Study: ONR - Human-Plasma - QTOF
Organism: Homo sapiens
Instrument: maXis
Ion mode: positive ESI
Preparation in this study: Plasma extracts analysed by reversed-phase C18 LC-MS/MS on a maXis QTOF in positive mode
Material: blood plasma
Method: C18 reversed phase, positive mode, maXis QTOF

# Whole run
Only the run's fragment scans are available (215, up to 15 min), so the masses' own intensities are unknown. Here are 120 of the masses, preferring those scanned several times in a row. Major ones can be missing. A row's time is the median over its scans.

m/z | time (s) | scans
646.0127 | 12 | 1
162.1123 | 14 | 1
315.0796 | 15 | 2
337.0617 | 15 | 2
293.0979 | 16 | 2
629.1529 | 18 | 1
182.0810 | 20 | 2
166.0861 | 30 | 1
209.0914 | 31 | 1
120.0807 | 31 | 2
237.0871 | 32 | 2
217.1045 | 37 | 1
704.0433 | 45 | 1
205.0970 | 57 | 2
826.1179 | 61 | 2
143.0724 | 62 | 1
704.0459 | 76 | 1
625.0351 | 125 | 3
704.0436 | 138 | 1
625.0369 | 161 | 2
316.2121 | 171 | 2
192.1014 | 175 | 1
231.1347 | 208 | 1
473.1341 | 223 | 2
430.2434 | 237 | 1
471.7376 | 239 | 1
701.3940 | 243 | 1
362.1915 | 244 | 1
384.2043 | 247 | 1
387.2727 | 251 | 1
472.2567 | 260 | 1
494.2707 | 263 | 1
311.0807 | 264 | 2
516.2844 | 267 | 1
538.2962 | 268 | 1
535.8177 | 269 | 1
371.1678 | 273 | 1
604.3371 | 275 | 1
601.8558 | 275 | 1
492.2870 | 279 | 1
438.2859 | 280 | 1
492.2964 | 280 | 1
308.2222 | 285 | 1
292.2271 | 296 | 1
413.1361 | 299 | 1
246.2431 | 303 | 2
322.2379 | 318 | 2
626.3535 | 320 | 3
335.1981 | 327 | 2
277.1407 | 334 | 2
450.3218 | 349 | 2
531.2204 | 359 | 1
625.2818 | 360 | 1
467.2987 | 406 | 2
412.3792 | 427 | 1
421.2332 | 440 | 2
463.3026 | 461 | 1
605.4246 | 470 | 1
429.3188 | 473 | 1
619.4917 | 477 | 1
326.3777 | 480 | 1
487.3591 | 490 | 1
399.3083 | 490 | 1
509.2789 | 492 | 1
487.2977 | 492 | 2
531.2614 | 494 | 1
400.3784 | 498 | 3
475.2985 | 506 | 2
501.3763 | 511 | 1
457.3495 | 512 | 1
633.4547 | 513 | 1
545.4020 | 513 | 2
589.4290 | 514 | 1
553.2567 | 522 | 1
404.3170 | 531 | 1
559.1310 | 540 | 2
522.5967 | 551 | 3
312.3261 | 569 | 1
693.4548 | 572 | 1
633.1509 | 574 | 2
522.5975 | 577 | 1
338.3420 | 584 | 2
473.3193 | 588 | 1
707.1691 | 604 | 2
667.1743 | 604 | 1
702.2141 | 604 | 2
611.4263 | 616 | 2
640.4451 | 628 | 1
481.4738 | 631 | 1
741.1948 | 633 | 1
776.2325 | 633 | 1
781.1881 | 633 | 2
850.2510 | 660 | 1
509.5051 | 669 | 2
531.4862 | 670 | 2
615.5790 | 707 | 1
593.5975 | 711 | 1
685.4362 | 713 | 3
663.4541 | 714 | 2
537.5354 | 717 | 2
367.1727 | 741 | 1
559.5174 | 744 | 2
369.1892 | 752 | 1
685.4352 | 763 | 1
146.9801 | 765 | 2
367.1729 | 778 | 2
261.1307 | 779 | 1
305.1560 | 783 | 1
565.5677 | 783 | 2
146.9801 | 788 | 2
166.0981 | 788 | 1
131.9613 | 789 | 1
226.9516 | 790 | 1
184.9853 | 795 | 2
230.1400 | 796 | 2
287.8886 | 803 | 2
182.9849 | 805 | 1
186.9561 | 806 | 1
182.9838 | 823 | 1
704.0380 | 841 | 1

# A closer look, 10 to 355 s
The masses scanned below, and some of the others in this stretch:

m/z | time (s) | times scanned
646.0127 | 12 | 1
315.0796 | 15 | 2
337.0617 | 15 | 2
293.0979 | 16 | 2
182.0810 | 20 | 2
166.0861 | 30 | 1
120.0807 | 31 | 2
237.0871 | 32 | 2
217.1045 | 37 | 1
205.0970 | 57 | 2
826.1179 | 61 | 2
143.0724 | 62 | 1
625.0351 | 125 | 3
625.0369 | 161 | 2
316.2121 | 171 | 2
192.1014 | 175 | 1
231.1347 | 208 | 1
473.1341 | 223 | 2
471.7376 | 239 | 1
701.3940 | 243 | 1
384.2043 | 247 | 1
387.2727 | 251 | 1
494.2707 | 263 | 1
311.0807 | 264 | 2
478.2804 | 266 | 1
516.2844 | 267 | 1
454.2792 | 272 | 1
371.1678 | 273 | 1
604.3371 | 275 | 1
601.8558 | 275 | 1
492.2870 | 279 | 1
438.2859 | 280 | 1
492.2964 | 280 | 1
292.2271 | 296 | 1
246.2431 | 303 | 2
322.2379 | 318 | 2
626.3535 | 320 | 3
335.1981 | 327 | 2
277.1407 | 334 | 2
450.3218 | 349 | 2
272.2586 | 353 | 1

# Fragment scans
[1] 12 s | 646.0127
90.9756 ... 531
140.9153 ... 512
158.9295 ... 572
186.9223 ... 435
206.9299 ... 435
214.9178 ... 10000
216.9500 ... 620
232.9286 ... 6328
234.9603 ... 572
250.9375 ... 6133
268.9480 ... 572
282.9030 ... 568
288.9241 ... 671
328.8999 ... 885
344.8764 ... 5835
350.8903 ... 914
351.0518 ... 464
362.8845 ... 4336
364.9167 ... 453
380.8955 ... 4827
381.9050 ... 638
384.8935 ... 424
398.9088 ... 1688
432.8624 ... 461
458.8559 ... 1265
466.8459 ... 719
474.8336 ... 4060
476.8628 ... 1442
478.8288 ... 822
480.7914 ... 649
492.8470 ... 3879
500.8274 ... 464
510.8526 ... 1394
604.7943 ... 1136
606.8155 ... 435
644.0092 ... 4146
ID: Reads as inorganic or metal-containing ion. (p = 0.80)

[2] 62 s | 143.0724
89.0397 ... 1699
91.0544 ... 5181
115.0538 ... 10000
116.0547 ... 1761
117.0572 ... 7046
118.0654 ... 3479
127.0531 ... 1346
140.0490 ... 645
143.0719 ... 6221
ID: Losses from the precursor: 3 H2O to 89.0397. Low-mass fragments fit 115.0538 C9H7+, 91.0544 C7H7+. No confident formula. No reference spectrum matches.

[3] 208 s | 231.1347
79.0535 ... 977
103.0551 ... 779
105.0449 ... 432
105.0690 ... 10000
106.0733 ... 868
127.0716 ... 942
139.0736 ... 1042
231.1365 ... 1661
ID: Ion C11H15N6+, likely [M+H]+ of C11H14N6; structure open. (p = 0.79). Class: Benzene and substituted derivatives.
Annotated peaks:
- 79.0535 C6H7+
- 105.0449 C6H5N2+
- 231.1365 C11H15N6+ (precursor)
Ranked candidates for C11H14N6 [M+H]+:
- 0.50 2-N-[(2-methylphenyl)methyl]-1,3,5-triazine-2,4,6-triamine, Cc1ccccc1CNc1nc(N)nc(N)n1
- 0.04 2-N-[(4-methylphenyl)methyl]-1,3,5-triazine-2,4,6-triamine, Cc1ccc(CNc2nc(N)nc(N)n2)cc1
- 0.46 other

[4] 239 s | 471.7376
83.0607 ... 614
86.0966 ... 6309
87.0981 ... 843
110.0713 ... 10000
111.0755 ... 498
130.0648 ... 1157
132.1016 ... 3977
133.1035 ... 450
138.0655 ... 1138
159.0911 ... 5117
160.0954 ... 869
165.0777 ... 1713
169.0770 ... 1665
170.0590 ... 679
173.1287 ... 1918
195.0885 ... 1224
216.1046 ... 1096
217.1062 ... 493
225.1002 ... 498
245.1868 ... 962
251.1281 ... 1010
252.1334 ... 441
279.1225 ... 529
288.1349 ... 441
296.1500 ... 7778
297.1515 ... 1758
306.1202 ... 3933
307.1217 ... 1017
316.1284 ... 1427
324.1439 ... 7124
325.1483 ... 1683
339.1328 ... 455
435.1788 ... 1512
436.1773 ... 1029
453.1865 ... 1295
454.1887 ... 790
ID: Low-mass fragments fit 159.0911 C10H11N2+, 138.0655 C6H8N3O+, 132.1016 C6H14NO2+, 130.0648 C9H8N+, 86.0966 C5H12N+, 83.0607 C4H7N2+. No confident formula. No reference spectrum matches.

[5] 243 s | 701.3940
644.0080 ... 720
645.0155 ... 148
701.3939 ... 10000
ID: The ion is C30H62NaO16+. This ion alone may not settle the call.

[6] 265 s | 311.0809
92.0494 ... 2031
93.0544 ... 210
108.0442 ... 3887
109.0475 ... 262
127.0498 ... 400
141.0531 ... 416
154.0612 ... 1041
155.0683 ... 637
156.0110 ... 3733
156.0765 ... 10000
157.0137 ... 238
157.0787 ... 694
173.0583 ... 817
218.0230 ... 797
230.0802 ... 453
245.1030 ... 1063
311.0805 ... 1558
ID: [M+H]+ of C12H14N4O4S, probably Sulfadimethoxine, COc1cc(NS(=O)(=O)c2ccc(N)cc2)nc(OC)n1. (p = 0.79). Class: Benzene and substituted derivatives.
Annotated peaks:
- 92.0494 C6H6N+ (piece *c1ccc(N)cc1)
- 108.0442 C6H6NO+
- 127.0498 C5H7N2O2+
- 154.0612 C6H8N3O2+ (piece *Nc1cc(OC)nc(OC)n1)
- 156.0110 C6H6NO2S+ (piece *S(=O)(=O)c1ccc(N)cc1)
- 156.0765 C6H10N3O2+ (piece *Nc1cc(OC)nc(OC)n1)
- 218.0230 C6H8N3O4S+ (piece *S(=O)(=O)Nc1cc(OC)nc(OC)n1)
- 245.1030 C12H13N4O2+ (loss of H2O2S)
- 311.0805 C12H15N4O4S+ (precursor)
Ranked candidates for C12H14N4O4S [M+H]+:
- 0.79 Sulfadimethoxine, COc1cc(NS(=O)(=O)c2ccc(N)cc2)nc(OC)n1
- 0.09 sulphamoprine, COc1cc(OC)nc(NS(=O)(=O)c2ccc(N)cc2)n1
- 0.05 Sulfadoxine, COc1ncnc(NS(=O)(=O)c2ccc(N)cc2)c1OC
- 0.07 other

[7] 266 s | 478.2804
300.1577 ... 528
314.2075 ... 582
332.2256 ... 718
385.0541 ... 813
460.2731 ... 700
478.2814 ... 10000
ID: The ion is C26H40NO7+.

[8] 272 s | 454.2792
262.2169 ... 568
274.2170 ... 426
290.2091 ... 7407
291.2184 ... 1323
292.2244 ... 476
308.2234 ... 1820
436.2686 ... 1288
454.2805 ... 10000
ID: Ion C24H40NO7+, likely [M+H]+ of C24H39NO7; structure open. (p = 0.87).
Annotated peaks:
- 262.2169 C17H28NO+
- 274.2170 C18H28NO+
- 291.2184 C18H29NO2+•
- 436.2686 C24H38NO6+ (loss of H2O)
- 454.2805 C24H40NO7+ (precursor)

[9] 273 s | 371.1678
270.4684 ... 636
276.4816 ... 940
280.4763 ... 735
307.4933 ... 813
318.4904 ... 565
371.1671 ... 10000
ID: Ion formula probably C16H28NaO8+. This scan alone may not settle the call.

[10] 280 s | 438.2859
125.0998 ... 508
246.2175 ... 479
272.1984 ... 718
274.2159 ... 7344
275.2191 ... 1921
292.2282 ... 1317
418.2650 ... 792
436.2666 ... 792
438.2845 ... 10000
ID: Ion formula probably C24H40NO6+. (p = 0.57).
Annotated peaks:
- 274.2159 C18H28NO+
- 438.2845 C24H40NO6+ (precursor)

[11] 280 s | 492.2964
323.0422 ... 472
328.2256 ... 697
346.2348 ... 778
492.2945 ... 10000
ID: Ion formula probably C27H42NO7+. (p = 0.84).
Annotated peaks:
- 328.2256 C21H30NO2+
- 492.2945 C27H42NO7+ (precursor)

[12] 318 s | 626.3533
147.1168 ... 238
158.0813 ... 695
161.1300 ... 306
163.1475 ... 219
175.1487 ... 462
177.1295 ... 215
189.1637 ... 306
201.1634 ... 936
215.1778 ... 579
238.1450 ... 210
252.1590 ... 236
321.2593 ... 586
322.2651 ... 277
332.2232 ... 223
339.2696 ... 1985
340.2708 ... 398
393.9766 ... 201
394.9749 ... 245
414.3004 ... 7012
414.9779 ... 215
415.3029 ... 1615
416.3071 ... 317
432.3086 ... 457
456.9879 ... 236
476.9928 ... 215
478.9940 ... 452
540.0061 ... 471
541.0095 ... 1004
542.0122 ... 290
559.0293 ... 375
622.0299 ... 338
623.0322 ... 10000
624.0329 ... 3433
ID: Ion C32H52NO11+, likely [M+H]+ of C32H51NO11; structure open. Much of the strong signal is not assigned to this ion.

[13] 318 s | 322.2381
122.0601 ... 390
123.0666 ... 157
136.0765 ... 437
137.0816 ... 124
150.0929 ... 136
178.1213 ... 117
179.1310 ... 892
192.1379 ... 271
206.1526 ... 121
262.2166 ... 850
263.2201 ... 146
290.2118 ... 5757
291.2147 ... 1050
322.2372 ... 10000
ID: Tentatively methyl 12-(5-hydroxy-6-methyl-2-pyridinyl)dodecanoate, COC(=O)CCCCCCCCCCCc1ccc(O)c(C)n1 or a related isomer (C19H31NO3, [M+H]+). (p = 0.51).
Annotated peaks:
- 122.0601 C7H8NO+
- 179.1310 C11H17NO+•
- 192.1379 C12H18NO+
- 262.2166 C17H28NO+ (loss of C2H4O2)
- 290.2118 C18H28NO2+ (loss of CH4O)
- 322.2372 C19H32NO3+ (precursor)
Ranked candidates for C19H31NO3 [M+H]+:
- 0.27 methyl 12-(5-hydroxy-6-methyl-2-pyridinyl)dodecanoate, COC(=O)CCCCCCCCCCCc1ccc(O)c(C)n1
- 0.73 other

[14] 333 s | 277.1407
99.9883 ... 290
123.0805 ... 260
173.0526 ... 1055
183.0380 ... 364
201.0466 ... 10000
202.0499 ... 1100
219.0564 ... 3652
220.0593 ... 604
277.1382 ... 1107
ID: The ion is C14H22NaO4+. This ion alone may not settle the call. Much of the strong signal is not assigned to this ion.

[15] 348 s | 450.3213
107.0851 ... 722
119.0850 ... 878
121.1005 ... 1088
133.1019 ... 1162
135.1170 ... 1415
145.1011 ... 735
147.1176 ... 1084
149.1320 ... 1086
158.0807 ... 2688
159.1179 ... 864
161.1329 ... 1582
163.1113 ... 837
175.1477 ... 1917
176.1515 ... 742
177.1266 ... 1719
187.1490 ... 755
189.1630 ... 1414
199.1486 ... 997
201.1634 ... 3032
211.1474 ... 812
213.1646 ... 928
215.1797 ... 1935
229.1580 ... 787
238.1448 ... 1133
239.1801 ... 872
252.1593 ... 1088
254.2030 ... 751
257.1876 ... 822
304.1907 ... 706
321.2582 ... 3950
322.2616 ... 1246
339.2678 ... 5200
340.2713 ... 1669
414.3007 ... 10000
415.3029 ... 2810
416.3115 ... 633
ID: [M+H]+ of C26H43NO5, probably Glycoursodeoxycholic acid, CC(CCC(=O)NCC(=O)O)C1CCC2C3C(O)CC4CC(O)CCC4(C)C3CCC12C. (p = 0.83). Class: Steroids and steroid derivatives.
Annotated peaks:
- 107.0851 C8H11+
- 119.0850 C9H11+
- 121.1005 C9H13+
- 133.1019 C10H13+
- 135.1170 C10H15+
- 145.1011 C11H13+
- 147.1176 C11H15+
- 149.1320 C11H17+
- 158.0807 C7H12NO3+ (piece *C(C)CCC(=O)NCC(=O)O)
- 161.1329 C12H17+
- 163.1113 C11H15O+
- 175.1477 C13H19+
- 177.1266 C12H17O+
- 189.1630 C14H21+
- 199.1486 C15H19+
- 201.1634 C15H21+
- 211.1474 C16H19+
- 215.1797 C16H23+
- 229.1580 C16H21O+
- 239.1801 C18H23+
- 252.1593 C14H22NO3+
- 304.1907 C18H26NO3+
- 321.2582 C24H33+
- 339.2678 C24H35O+
- 414.3007 C26H40NO3+ (loss of 2 H2O)
Ranked candidates for C26H43NO5 [M+H]+:
- 0.83 Glycoursodeoxycholic acid, CC(CCC(=O)NCC(=O)O)C1CCC2C3C(O)CC4CC(O)CCC4(C)C3CCC12C
- 0.03 glycodeoxycholic acid, CC(CCC(=O)NCC(=O)O)C1CCC2C3CCC4CC(O)CCC4(C)C3CC(O)C12C
- 0.14 other

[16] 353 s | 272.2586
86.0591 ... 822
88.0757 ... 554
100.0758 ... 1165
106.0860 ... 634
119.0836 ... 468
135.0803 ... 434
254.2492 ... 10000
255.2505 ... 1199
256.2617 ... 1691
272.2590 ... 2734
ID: The ion is C16H34NO2+. This scan alone may not settle the call.

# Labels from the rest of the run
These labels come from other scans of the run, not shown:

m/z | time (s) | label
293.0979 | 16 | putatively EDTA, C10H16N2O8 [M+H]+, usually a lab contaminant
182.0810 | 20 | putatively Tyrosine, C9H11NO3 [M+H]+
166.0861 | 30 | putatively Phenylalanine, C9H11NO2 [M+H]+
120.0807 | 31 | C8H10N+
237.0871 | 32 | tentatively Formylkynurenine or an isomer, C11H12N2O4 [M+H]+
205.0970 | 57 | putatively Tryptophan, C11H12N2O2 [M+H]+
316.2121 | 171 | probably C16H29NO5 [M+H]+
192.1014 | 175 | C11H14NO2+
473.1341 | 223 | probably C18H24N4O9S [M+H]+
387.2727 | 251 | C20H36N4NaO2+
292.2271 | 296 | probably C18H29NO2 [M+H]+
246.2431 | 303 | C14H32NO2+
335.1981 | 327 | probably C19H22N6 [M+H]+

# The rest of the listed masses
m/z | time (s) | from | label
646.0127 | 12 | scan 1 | probably an inorganic or metal-containing ion
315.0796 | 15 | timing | probably [M+Na]+ of the molecule that gives 293.0979 (putatively EDTA), usually a lab contaminant
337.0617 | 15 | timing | probably [M+2Na-H]+ of the molecule that gives 293.0979 (putatively EDTA), usually a lab contaminant
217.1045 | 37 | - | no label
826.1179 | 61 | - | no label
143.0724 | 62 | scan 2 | no label
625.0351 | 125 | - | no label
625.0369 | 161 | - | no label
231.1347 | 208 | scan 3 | probably C11H14N6 [M+H]+
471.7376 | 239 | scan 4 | no label
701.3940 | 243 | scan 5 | probably C30H62NaO16+
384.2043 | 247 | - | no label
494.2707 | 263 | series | probably a PEG-type polymer or detergent, in a series 44.026 Da apart in neutral mass
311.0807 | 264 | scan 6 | likely Sulfadimethoxine, C12H14N4O4S [M+H]+, often an added standard
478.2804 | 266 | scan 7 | probably C26H40NO7+
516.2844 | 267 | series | probably a PEG-type polymer or detergent, in a series 44.026 Da apart in neutral mass
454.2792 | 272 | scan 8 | probably C24H39NO7 [M+H]+
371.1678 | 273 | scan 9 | tentatively C16H28NaO8+
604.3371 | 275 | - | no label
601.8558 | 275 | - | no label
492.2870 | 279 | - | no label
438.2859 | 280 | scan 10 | tentatively C24H40NO6+
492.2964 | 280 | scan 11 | tentatively C27H42NO7+
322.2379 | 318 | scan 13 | tentatively methyl 12-(5-hydroxy-6-methyl-2-pyridinyl)dodecanoate or an isomer, C19H31NO3 [M+H]+
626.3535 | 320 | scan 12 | probably C32H51NO11 [M+H]+ (the spectrum may be mixed)
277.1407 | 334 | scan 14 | probably C14H22NaO4+ (the spectrum may be mixed)
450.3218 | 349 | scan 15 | likely Glycoursodeoxycholic acid, C26H43NO5 [M+H]+
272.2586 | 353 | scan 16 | probably C16H34NO2+

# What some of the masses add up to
- At 16 s, 3 masses probably come from one molecule, putatively EDTA (C10H16N2O8), usually a lab contaminant: 293.0979 [M+H]+, 315.0796 [M+Na]+ and 337.0617 [M+2Na-H]+.